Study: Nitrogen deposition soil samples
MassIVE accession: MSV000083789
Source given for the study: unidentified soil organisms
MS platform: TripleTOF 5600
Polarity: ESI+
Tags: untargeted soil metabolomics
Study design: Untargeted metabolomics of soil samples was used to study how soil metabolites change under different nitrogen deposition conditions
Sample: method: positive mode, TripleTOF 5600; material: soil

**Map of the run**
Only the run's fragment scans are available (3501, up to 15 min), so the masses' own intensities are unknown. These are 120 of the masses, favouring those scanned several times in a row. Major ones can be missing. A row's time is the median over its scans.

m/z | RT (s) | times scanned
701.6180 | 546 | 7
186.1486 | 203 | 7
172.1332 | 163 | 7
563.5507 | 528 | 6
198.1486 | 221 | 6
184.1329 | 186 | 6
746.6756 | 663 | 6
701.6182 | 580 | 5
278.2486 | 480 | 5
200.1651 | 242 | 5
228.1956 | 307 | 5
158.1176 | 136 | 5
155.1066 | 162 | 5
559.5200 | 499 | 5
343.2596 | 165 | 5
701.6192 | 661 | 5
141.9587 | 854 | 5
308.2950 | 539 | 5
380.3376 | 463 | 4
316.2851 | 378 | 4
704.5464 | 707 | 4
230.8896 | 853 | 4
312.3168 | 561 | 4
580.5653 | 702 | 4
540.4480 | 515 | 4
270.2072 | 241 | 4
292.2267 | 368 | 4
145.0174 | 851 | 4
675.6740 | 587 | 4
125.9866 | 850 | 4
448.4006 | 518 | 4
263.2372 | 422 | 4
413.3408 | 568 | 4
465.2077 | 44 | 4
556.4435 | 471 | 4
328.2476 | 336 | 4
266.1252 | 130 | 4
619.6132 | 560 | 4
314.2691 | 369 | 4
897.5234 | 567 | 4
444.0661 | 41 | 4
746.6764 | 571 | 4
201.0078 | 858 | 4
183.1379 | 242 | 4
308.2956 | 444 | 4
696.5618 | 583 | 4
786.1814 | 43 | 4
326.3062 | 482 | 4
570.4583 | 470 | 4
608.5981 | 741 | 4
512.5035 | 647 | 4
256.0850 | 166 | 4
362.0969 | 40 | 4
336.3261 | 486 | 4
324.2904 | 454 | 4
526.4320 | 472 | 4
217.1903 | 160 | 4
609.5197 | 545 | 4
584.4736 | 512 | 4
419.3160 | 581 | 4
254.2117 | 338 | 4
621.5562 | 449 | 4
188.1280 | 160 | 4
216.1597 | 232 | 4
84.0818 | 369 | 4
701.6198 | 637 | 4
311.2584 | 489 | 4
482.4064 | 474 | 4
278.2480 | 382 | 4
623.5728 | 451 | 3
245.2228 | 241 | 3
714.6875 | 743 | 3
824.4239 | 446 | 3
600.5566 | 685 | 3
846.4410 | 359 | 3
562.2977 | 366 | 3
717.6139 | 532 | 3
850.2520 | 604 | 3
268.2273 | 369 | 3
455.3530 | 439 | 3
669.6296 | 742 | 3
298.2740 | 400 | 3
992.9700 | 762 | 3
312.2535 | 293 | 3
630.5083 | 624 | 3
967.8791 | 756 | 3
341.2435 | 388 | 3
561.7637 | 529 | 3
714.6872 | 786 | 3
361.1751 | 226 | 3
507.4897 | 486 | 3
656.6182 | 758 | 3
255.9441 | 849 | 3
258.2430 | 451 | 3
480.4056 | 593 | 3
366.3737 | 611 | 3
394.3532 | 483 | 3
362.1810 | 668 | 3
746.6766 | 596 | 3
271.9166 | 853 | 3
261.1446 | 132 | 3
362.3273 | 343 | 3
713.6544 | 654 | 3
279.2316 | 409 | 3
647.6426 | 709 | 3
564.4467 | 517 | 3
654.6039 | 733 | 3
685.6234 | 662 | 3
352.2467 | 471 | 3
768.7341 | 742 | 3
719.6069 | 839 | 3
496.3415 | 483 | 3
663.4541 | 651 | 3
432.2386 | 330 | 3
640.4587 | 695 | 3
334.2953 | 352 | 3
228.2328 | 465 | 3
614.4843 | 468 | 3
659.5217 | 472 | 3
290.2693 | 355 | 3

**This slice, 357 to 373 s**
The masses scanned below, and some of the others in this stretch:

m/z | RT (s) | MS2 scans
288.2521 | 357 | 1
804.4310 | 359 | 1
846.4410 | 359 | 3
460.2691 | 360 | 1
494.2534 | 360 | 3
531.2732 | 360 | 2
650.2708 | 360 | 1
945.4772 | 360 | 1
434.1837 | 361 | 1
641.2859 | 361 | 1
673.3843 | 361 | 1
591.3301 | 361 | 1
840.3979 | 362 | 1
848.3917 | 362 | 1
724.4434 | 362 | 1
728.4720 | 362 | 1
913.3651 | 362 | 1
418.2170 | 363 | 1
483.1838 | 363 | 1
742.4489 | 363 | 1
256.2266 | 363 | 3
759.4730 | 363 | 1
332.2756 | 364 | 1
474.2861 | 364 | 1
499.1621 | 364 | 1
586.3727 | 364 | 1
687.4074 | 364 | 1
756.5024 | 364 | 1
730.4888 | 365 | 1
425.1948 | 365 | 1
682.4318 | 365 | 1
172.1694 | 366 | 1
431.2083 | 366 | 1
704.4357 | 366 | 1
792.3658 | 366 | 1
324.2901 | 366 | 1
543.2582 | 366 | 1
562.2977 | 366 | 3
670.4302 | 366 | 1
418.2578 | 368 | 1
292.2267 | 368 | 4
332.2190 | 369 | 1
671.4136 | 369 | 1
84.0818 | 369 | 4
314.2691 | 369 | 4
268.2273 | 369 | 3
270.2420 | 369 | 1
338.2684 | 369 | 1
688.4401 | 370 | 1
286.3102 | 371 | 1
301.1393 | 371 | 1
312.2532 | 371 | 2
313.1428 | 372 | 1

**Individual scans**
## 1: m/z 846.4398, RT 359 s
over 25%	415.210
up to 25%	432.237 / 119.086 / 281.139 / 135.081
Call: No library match. No formula scored well. Low-mass fragments fit 135.081 C9H11O+, 119.086 C9H11+.

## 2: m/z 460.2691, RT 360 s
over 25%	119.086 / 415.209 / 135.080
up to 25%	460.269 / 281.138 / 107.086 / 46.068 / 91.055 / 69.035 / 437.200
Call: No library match. No formula scored well. Low-mass fragments fit 119.086 C9H11+, 107.086 C8H11+.

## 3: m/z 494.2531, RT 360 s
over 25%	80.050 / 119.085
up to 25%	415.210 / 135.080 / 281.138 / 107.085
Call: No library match. Tentative formulas, best first: C29H36NO6+, score 0.69. Assuming C29H36NO6+: fragments: 415.210 C24H31O6+, 281.138 C15H21O5+, 135.080 C9H11O+, 119.085 C9H11+, 80.050 C5H6N+.

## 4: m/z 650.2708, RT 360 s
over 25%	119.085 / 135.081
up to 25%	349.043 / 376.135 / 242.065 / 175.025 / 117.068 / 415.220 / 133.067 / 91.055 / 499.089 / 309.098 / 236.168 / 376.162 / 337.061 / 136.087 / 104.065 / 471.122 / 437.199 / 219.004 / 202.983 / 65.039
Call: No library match. No formula scored well. Low-mass fragments fit 135.081 C9H11O+, 119.085 C9H11+, 91.055 C7H7+.

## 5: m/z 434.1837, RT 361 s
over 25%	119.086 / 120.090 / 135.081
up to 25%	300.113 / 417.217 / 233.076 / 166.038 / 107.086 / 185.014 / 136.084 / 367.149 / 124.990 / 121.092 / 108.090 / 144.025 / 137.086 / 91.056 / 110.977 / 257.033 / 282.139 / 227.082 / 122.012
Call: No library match. No formula scored well. Low-mass fragments fit 135.081 C9H11O+, 119.086 C9H11+, 107.086 C8H11+.

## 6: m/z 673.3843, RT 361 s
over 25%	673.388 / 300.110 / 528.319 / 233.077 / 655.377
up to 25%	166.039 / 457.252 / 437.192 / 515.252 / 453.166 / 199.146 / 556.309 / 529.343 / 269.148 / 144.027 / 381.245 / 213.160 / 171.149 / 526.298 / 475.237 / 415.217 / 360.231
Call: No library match. Tentative formulas, best first: C38H54N2NaO7+, score 0.10. Precursor loses H2O to 655.377.

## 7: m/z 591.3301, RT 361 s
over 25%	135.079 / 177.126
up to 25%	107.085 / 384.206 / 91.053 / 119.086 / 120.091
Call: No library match. Tentative formulas, best first: C34H48NaO7+, score 0.18. Low-mass fragments fit 107.085 C8H11+.

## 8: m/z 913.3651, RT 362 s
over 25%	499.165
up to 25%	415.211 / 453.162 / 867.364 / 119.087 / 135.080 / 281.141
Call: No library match. No formula scored well. Precursor loses CH2O2 to 867.364. Low-mass fragments fit 119.087 C9H11+.

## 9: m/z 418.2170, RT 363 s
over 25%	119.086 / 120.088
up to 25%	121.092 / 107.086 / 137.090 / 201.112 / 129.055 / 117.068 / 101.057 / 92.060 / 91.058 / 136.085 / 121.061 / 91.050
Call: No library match. No formula scored well. Low-mass fragments fit 119.086 C9H11+, 107.086 C8H11+.

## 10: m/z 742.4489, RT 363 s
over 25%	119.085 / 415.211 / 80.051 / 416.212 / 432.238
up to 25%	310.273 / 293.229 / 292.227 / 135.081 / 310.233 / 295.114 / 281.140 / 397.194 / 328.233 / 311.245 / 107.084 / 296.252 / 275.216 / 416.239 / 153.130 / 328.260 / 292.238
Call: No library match. No formula scored well. Low-mass fragments fit 119.085 C9H11+, 80.051 C5H6N+.

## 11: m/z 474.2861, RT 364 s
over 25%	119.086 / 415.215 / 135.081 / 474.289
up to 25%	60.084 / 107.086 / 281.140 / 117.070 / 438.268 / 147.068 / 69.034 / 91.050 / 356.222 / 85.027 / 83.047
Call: Tentative composition C27H40NO6+. This scan alone may not settle the call.
Peaks: m/z 474.289 C27H40NO6+ precursor; m/z 415.215 C24H31O6+ (loss of C3H9N); m/z 281.140 C15H21O5+ (loss of C12H19NO); m/z 135.081 C9H11O+; m/z 119.086 C9H11+; m/z 117.070 C9H9+; m/z 107.086 C8H11+; m/z 69.034 C4H5O+

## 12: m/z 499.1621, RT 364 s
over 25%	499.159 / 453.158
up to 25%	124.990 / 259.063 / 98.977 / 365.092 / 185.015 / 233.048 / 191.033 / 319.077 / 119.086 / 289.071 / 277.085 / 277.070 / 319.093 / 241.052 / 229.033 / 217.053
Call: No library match. No formula scored well. Precursor loses CH2O2 to 453.158. Low-mass fragments fit 119.086 C9H11+.

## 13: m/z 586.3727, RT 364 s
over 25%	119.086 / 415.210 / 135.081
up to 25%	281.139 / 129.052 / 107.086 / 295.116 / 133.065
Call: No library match. Tentative formulas, best first: C32H53NNaO7+, score 0.16. Low-mass fragments fit 119.086 C9H11+.

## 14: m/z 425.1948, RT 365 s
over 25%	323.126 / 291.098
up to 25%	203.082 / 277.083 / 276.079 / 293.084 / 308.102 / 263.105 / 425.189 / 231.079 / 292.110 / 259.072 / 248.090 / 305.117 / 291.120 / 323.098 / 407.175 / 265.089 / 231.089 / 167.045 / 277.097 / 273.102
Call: Tentative composition C25H29O6+. This scan alone may not settle the call.

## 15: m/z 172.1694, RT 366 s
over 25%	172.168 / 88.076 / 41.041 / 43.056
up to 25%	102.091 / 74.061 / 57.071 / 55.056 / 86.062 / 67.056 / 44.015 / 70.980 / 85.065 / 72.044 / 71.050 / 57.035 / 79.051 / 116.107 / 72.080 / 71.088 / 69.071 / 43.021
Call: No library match. No formula scored well. Precursor loses C4H8 to 116.107. Low-mass fragments fit 88.076 C4H10NO+, 85.065 C5H9O+, 74.061 C3H8NO+, 72.044 C3H6NO+, 71.050 C4H7O+, 69.071 C5H9+, 57.071 C4H9+.

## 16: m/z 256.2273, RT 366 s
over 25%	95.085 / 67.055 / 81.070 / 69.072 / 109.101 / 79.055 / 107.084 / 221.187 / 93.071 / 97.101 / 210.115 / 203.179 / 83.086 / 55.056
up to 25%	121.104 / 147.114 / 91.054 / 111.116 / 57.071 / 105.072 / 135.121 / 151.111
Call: Ion formula C15H30NO2+; adduct and structure open.
Peaks: m/z 203.179 C15H23+ (loss of 2 H2O + NH3); m/z 111.116 C8H15+ (loss of C7H15NO2); m/z 109.101 C8H13+ (loss of C7H17NO2); m/z 97.101 C7H13+ (loss of C8H17NO2); m/z 95.085 C7H11+ (loss of C8H19NO2); m/z 93.071 C7H9+; m/z 91.054 C7H7+; m/z 83.086 C6H11+ (loss of C9H19NO2); m/z 81.070 C6H9+ (loss of C9H21NO2); m/z 79.055 C6H7+; m/z 67.055 C5H7+ (loss of C10H23NO2)

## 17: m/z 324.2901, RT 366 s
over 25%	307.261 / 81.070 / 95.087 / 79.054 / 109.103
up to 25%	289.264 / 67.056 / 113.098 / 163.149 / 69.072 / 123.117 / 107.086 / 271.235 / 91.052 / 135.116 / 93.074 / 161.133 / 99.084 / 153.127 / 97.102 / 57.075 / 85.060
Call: Ion formula C20H38NO2+; adduct and structure open. This scan alone may not settle the call.

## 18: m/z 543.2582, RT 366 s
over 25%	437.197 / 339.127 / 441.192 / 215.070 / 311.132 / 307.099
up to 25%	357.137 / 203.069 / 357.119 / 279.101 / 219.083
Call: Tentative composition C30H39O9+.
Peaks: m/z 441.192 C25H29O7+ (loss of C5H10O2); m/z 437.197 C26H29O6+ (loss of C4H10O3); m/z 357.119 C16H21O9+ (loss of C14H18); m/z 279.101 C18H15O3+; m/z 215.070 C13H11O3+; m/z 203.069 C12H11O3+

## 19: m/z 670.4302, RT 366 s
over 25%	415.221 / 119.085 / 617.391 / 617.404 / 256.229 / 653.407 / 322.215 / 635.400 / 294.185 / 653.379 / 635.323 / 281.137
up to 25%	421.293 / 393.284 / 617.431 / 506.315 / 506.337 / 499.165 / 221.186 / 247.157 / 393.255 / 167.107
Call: Tentative composition C39H60NO8+.
Peaks: m/z 653.407 C39H57O8+ (loss of NH3); m/z 635.400 C39H55O7+ (loss of H2O + NH3); m/z 617.431 C36H59NO7+•; m/z 617.404 C36H57O8+ (loss of C3H3N); m/z 617.391 C35H55NO8+•; m/z 506.337 C33H46O4+•; m/z 506.315 C28H44NO7+ (loss of C11H16O); m/z 421.293 C25H41O5+; m/z 415.221 C20H33NO8+•; m/z 393.284 C20H41O7+; m/z 322.215 C19H30O4+•; m/z 294.185 C20H24NO+; m/z 281.137 C15H21O5+; m/z 256.229 C15H30NO2+; m/z 247.157 C15H21NO2+•; m/z 167.107 C10H15O2+; m/z 119.085 C9H11+

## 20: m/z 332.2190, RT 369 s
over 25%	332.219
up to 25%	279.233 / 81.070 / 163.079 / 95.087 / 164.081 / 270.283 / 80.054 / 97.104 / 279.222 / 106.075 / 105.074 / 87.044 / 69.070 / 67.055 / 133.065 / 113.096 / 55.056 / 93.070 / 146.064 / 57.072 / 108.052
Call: Ion formula C18H31NNaO3+; adduct and structure open. This ion alone may not settle the call.
Peaks: m/z 332.219 C18H31NNaO3+ precursor; m/z 279.233 C18H31O2+ (loss of NNaO); m/z 133.065 C9H9O+; m/z 113.096 C7H13O+; m/z 93.070 C7H9+; m/z 87.044 C4H7O2+; m/z 81.070 C6H9+; m/z 69.070 C5H9+; m/z 67.055 C5H7+

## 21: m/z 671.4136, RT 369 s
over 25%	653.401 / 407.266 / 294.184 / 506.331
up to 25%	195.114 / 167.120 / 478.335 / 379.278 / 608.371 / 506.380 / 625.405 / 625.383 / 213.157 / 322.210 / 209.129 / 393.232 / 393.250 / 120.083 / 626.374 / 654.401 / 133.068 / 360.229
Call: Likely formula C35H54N6O7 ([M+H]+, ion C35H55N6O7+).
Peaks: m/z 653.401 C35H53N6O6+ (loss of H2O); m/z 625.405 C34H53N6O5+ (loss of CH2O2); m/z 407.266 C21H35N4O4+; m/z 393.250 C20H33N4O4+; m/z 322.210 C12H28N5O5+; m/z 209.129 C11H17N2O2+; m/z 195.114 C10H15N2O2+

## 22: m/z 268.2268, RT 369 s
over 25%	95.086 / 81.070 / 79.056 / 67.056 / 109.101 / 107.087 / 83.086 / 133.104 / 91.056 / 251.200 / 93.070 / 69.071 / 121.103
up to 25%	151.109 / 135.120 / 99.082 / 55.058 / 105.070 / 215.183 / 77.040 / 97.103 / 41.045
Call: Ion formula C16H30NO2+; adduct and structure open.
Peaks: m/z 251.200 C16H27O2+ (loss of NH3); m/z 109.101 C8H13+ (loss of C8H17NO2); m/z 107.087 C8H11+ (loss of C8H19NO2); m/z 105.070 C8H9+; m/z 95.086 C7H11+ (loss of C9H19NO2); m/z 93.070 C7H9+ (loss of C9H21NO2); m/z 83.086 C6H11+ (loss of C10H19NO2); m/z 81.070 C6H9+ (loss of C10H21NO2); m/z 69.071 C5H9+ (loss of C11H21NO2)

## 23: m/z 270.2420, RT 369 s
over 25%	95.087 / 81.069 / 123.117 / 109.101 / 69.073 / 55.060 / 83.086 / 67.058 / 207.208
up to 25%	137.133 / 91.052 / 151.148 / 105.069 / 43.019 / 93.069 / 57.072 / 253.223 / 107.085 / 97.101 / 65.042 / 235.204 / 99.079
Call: Likely formula C16H28O2 ([M+NH4]+, ion C16H32NO2+).
Peaks: m/z 151.148 C11H19+ (loss of C5H13NO2); m/z 137.133 C10H17+ (loss of C6H15NO2); m/z 123.117 C9H15+ (loss of C7H17NO2); m/z 109.101 C8H13+ (loss of C8H19NO2); m/z 107.085 C8H11+; m/z 105.069 C8H9+; m/z 97.101 C7H13+ (loss of C9H19NO2); m/z 95.087 C7H11+ (loss of C9H21NO2); m/z 93.069 C7H9+; m/z 83.086 C6H11+ (loss of C10H21NO2); m/z 81.069 C6H9+ (loss of C10H23NO2)

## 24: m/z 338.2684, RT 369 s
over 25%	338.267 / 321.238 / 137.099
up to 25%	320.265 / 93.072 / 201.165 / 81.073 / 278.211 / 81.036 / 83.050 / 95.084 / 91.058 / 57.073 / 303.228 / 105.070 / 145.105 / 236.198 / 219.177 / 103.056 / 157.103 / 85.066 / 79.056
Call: Ion formula C20H36NO3+; adduct and structure open.

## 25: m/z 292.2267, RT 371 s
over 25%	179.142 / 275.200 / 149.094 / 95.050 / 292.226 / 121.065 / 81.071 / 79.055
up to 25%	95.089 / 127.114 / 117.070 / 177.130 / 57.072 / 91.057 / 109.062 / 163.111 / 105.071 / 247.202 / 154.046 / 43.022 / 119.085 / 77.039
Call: Tentative composition C16H31NNaO2+. This ion alone may not settle the call.
Peaks: m/z 292.226 C16H31NNaO2+ precursor; m/z 275.200 C16H28NaO2+ (loss of NH3); m/z 247.202 C15H28NaO+ (loss of CH3NO); m/z 179.142 C12H19O+; m/z 149.094 C8H14NaO+ (loss of C8H17NO); m/z 121.065 C8H9O+; m/z 119.085 C9H11+; m/z 117.070 C9H9+; m/z 109.062 C5H10NaO+ (loss of C11H21NO); m/z 105.071 C8H9+; m/z 95.050 C6H7O+; m/z 79.055 C6H7+; m/z 77.039 C6H5+

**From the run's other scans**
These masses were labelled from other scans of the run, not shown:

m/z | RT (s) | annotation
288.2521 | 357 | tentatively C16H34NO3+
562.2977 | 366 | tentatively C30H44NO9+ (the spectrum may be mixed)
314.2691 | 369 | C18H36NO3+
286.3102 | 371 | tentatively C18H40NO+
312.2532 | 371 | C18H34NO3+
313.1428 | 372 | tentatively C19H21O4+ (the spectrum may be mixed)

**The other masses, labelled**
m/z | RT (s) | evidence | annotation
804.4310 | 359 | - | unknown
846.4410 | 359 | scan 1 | unknown
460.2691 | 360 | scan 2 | unknown
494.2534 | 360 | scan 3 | unknown
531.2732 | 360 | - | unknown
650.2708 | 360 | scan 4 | unknown
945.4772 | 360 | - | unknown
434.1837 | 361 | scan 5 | unknown
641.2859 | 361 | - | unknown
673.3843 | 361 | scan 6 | unknown
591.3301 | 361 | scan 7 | unknown
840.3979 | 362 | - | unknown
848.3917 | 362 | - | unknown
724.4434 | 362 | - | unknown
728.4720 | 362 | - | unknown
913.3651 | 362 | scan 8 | unknown
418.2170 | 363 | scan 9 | unknown
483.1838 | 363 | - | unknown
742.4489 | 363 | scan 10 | unknown
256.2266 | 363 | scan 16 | C15H30NO2+
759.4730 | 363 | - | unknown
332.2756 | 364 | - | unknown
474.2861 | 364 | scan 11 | tentatively C27H40NO6+
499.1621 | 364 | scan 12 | unknown
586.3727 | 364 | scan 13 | unknown
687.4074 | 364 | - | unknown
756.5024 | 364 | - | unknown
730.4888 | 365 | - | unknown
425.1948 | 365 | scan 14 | tentatively C25H29O6+
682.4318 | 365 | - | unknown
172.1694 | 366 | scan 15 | unknown
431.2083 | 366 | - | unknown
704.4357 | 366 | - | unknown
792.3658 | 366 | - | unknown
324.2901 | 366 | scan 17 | probably C20H38NO2+
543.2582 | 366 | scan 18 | tentatively C30H39O9+
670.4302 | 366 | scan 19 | tentatively C39H60NO8+
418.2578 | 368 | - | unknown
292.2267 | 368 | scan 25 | tentatively C16H31NNaO2+
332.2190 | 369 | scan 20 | probably C18H31NNaO3+
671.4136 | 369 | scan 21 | probably C35H54N6O7 [M+H]+
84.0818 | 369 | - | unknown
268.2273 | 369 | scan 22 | C16H30NO2+
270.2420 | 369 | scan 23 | probably C16H28O2 [M+NH4]+
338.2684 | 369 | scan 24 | probably C20H36NO3+
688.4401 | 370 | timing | probably [M+NH4]+ of the molecule that gives 671.4136 (C35H54N6O7)
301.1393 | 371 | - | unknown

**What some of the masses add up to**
- At 369 s, 2 masses probably come from one molecule, C35H54N6O7: 671.4136 [M+H]+ and 688.4401 [M+NH4]+.